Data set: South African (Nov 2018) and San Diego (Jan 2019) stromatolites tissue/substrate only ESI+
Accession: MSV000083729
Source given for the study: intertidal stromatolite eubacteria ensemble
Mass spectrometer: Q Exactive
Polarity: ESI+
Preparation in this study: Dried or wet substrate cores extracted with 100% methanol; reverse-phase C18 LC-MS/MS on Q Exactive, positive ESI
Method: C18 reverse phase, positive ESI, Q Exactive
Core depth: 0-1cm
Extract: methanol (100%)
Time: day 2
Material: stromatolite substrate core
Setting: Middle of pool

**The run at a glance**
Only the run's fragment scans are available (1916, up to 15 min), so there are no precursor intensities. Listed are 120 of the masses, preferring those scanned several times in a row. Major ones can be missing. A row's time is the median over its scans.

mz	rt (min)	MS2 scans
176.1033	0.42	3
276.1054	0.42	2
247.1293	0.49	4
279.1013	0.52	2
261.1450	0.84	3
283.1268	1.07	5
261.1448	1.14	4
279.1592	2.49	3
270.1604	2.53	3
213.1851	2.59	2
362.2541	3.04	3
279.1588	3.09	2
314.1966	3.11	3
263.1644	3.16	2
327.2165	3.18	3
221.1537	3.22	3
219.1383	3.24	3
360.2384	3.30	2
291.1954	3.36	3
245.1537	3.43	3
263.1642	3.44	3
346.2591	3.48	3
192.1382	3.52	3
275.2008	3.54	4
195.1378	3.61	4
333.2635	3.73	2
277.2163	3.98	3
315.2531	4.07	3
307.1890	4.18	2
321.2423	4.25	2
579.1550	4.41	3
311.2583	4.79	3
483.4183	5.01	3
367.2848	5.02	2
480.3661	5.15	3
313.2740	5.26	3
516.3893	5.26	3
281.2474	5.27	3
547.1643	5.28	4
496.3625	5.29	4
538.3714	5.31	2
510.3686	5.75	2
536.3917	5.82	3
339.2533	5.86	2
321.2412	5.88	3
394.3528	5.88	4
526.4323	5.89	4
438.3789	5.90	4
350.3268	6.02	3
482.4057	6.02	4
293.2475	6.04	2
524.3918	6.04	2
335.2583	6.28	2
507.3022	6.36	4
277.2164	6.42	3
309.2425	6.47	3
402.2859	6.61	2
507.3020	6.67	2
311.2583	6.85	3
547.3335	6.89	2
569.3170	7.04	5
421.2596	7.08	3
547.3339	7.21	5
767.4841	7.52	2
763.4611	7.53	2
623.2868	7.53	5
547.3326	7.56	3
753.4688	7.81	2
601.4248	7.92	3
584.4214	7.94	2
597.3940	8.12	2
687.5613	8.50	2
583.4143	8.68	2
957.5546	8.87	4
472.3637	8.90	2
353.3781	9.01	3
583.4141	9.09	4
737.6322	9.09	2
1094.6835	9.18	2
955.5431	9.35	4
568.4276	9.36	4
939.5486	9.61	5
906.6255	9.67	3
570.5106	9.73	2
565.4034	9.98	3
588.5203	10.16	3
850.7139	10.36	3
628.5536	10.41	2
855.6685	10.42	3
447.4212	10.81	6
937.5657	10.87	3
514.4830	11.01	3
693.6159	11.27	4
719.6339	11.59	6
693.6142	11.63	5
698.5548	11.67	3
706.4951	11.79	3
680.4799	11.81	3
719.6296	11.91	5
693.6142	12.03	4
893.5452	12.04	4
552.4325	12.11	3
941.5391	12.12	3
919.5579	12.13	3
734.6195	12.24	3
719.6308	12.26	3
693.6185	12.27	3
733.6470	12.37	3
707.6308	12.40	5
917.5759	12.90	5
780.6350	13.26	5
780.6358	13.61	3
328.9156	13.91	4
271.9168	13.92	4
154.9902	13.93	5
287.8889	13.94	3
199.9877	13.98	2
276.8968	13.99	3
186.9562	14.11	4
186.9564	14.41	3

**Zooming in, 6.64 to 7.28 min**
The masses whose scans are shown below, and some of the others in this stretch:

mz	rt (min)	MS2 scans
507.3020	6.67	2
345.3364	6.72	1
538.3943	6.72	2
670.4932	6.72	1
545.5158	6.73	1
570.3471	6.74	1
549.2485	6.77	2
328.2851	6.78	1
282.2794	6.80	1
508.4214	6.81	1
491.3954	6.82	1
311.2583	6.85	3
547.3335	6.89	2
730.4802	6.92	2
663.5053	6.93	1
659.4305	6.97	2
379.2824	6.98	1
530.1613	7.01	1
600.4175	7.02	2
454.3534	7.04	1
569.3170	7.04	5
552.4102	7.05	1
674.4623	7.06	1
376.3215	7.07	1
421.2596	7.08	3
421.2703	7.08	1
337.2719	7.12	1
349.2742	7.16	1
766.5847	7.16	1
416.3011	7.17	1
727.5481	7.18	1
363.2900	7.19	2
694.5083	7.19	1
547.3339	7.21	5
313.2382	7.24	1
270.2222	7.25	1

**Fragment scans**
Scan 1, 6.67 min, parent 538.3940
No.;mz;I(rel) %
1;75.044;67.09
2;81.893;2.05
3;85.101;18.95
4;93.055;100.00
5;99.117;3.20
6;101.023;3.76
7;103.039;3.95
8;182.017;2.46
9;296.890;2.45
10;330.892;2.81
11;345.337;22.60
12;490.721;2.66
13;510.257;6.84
Ion C27H56NO9+, likely [M+NH4]+ of C27H52O9; structure open. Class: Organooxygen compounds.
Structure candidates for C27H52O9 [M+NH4]+, most likely first:
  CCCCCCCCCCCCCCCCCCOCC(O)COC1OC(C(=O)O)C(O)C(O)C1O (in silico) 14%
  CCCCCCCCCCCCCCCCCCOCC(CO)OC1OC(C(=O)O)C(O)C(O)C1O (in silico) 3%
  none of these 83%

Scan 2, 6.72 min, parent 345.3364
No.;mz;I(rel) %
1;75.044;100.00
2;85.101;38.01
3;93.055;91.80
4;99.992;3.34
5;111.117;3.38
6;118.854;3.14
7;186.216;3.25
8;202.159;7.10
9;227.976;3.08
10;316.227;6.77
Lipid MG O-18:0 (C21H44O3, [M+H]+); chains and positions are not fixed.

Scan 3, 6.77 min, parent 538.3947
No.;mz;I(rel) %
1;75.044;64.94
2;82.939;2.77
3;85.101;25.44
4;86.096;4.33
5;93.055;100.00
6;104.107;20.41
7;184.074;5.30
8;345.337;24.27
Composition C27H56NO9+; not identified further. Class: Organooxygen compounds.

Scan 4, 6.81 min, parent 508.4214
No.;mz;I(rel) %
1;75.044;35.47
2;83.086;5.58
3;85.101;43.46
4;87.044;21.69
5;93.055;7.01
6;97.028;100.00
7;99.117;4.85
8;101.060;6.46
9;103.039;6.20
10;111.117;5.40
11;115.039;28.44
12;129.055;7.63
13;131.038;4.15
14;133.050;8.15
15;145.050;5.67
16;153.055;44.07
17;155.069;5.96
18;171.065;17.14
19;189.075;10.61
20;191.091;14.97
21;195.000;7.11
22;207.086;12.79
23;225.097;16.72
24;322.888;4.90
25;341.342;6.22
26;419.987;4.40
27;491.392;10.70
Assigned ions: 153.055 C8H9O3+, 97.028 C5H5O2+, 85.101 C6H13+. Ion C27H58NO7+, likely [M+NH4]+ of C27H54O7; structure open.

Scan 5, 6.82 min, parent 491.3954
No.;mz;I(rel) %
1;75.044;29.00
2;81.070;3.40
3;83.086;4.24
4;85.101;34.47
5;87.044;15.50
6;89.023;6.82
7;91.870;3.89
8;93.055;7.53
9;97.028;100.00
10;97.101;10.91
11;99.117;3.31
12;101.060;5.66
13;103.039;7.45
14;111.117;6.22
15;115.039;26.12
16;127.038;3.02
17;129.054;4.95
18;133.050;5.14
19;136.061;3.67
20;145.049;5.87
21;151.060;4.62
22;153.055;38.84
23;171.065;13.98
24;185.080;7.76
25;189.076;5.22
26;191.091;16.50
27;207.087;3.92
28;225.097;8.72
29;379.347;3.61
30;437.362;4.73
Appears at about the same time as scan 4, and together they fit one molecule, C27H54O7, as [M+NH4]+ there and [M+H]+ here. The ion is then C27H55O7+.
Structure candidates for C27H54O7 [M+H]+, most likely first:
  CCCCCCCCC(C)CCCCCCCCCOCC(O)COC1C(O)C(O)C(O)C1O (in silico) 8%
  CCCCCCCCCCCCCCCCCCCOCC(CO)OC1OCC(O)C(O)C1O 4%
  CCCCCCCCCCCCCCCCCCCOCC(O)COC1C(O)C(O)C(O)C1O (in silico) 3%
  none of these 85%

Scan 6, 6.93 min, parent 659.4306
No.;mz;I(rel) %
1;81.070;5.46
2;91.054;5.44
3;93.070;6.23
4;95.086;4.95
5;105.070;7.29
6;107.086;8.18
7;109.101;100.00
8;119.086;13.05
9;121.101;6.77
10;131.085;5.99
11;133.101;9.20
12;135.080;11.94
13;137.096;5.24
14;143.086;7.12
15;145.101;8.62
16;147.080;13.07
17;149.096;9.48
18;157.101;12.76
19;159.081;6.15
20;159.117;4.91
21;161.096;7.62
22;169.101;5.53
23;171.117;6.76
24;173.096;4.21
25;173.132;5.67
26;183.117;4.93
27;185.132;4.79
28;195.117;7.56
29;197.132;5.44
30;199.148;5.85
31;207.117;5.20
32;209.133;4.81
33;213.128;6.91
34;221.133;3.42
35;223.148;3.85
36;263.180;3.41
Putatively Fucoxanthin (C42H58O6, [M+H]+): CC(=O)OC1CC(C)(C)C(=C=CC(C)=CC=CC(C)=CC=CC=C(C)C=CC=C(C)C(=O)CC23OC2(C)CC(O)CC3(C)C)C(C)(O)C1. Belongs to Lipids and lipid-like molecules / Prenol lipids.

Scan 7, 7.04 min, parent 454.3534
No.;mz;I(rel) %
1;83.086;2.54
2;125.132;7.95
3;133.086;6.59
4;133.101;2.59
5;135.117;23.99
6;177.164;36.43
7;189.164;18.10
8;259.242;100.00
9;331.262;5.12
Composition C26H48NO5+; not identified further. Class: Prenol lipids.

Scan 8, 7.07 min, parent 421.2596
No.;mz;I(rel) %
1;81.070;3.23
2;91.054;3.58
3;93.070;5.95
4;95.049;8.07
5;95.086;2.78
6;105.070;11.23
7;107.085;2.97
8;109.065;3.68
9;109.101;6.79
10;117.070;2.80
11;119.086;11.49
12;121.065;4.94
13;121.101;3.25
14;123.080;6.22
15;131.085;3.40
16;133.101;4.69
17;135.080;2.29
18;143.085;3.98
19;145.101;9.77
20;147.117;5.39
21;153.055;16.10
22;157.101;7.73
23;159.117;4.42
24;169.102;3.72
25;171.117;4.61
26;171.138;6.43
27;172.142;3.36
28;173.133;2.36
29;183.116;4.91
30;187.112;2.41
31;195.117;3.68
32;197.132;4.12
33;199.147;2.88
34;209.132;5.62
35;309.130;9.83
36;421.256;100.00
Fragment formulas: 153.055 C8H9O3+, 145.101 C11H13+, 119.086 C9H11+, 105.070 C8H9+. Tentative composition C24H37O6+.

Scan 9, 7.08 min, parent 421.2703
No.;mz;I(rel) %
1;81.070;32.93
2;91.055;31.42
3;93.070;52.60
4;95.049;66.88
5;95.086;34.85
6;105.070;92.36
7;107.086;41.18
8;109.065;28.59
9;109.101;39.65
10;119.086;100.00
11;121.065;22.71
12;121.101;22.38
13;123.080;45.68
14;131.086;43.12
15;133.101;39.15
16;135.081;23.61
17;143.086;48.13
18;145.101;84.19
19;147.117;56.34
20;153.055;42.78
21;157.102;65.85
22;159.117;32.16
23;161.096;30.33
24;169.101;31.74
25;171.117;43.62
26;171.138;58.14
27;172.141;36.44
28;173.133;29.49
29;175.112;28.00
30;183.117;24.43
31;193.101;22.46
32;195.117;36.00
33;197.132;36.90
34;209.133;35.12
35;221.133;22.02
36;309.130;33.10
Fragments with one fitting formula: 157.102 C12H13+, 145.101 C11H13+, 119.086 C9H11+, 105.070 C8H9+, 95.049 C6H7O+. Formula candidates: C21H42O6P+ 0.08. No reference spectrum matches.

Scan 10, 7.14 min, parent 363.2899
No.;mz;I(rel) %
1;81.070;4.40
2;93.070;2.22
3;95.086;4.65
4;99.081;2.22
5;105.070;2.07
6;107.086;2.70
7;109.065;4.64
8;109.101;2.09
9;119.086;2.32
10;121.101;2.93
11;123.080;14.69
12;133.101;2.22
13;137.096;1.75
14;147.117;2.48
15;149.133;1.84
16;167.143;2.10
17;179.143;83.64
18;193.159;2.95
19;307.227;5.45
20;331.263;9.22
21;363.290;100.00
Composition C23H39O3+; not identified further. Class: Fatty Acyls.

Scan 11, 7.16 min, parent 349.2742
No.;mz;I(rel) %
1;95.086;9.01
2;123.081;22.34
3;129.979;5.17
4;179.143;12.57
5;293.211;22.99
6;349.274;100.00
Losses from the precursor: C4H8 to 293.211. Fragment formulas: 293.211 C18H29O3+, 179.143 C12H19O+, 123.081 C8H11O+, 95.086 C7H11+. Ion C22H37O3+, likely [M+H]+ of C22H36O3; structure open.
Structure candidates for C22H36O3 [M+H]+, most likely first:
  CCCC=Cc1oc(CCCCCCCCCCC(=O)O)c(C)c1C 18%
  none of these 82%

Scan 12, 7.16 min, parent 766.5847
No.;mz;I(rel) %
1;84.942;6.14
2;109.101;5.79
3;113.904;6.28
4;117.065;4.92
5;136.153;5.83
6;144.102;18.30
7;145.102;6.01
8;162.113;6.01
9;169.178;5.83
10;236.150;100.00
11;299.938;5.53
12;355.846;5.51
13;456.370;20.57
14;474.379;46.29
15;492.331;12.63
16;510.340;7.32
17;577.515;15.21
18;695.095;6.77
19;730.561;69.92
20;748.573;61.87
Losses from the precursor: H2O to 748.573. Fragments with one fitting formula: 144.102 C7H14NO2+, 109.101 C8H13+. No confident formula. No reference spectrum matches.

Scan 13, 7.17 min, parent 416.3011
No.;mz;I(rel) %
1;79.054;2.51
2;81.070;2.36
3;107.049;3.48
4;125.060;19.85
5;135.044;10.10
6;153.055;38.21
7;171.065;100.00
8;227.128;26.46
Composition C22H42NO6+; not identified further. Class: Carboxylic acids and derivatives.

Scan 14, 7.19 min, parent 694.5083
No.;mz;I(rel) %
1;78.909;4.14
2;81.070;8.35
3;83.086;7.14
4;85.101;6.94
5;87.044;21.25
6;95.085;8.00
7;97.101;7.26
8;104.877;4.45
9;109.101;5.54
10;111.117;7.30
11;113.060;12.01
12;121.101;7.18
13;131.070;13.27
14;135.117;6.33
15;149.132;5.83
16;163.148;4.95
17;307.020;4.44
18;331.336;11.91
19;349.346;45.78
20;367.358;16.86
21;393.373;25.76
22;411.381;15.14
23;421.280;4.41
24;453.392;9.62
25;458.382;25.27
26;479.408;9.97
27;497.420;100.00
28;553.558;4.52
Fragments with one fitting formula: 131.070 C6H11O3+, 113.060 C6H9O2+, 95.085 C7H11+, 87.044 C4H7O2+, 81.070 C6H9+. No confident formula. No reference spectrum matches.

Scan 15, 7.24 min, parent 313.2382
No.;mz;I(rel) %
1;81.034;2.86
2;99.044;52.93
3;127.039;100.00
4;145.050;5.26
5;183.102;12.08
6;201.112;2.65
Ion C18H33O4+, likely [M+H]+ of C18H32O4; structure open. Class: Fatty Acyls.

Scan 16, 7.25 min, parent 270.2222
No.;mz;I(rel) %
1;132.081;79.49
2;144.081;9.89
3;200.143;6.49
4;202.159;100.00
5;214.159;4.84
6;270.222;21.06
Peaks explained: 214.159 C15H20N+, 202.159 C14H20N+, 200.143 C14H18N+, 144.081 C10H10N+, 132.081 C9H10N+. Composition C19H28N+; not identified further.

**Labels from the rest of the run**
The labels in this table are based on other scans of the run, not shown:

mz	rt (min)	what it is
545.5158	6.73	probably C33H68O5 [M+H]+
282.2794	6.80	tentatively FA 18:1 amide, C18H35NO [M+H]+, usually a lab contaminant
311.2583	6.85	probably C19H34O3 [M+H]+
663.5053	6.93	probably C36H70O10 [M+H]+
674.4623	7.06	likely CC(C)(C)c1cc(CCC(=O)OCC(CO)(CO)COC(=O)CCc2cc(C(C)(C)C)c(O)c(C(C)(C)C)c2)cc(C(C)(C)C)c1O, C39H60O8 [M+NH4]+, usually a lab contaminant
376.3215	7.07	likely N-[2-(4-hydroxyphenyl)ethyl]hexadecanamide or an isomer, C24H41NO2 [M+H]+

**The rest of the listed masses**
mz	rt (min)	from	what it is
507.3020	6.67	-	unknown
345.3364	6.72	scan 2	MG O-18:0, C21H44O3 [M+H]+
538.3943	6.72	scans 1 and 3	probably C27H52O9 [M+NH4]+
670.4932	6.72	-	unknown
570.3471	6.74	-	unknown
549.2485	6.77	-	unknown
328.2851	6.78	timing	probably [M+NH4]+ of the molecule that gives 311.2583 (C19H34O3)
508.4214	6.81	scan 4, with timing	probably [M+NH4]+ of the molecule that gives 491.3954 (C27H54O7)
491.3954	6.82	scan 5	probably C27H54O7 [M+H]+
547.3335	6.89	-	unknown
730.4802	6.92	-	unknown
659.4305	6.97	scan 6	putatively Fucoxanthin, C42H58O6 [M+H]+
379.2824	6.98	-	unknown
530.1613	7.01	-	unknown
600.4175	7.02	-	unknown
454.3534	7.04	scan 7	C26H48NO5+
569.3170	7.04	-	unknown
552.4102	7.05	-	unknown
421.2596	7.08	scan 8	tentatively C24H37O6+
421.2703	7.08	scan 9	unknown
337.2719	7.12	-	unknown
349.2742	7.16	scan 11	probably C22H36O3 [M+H]+
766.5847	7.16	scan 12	unknown
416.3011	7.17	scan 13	C22H42NO6+
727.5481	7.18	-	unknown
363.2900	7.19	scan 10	C23H39O3+
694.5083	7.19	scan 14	unknown
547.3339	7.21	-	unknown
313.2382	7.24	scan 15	probably C18H32O4 [M+H]+
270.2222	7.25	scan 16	C19H28N+

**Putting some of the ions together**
- At 6.82 min, 2 masses probably come from one molecule, C27H54O7: 491.3954 [M+H]+ and 508.4214 [M+NH4]+.
- At 6.85 min, 2 masses probably come from one molecule, C19H34O3: 311.2583 [M+H]+ and 328.2851 [M+NH4]+.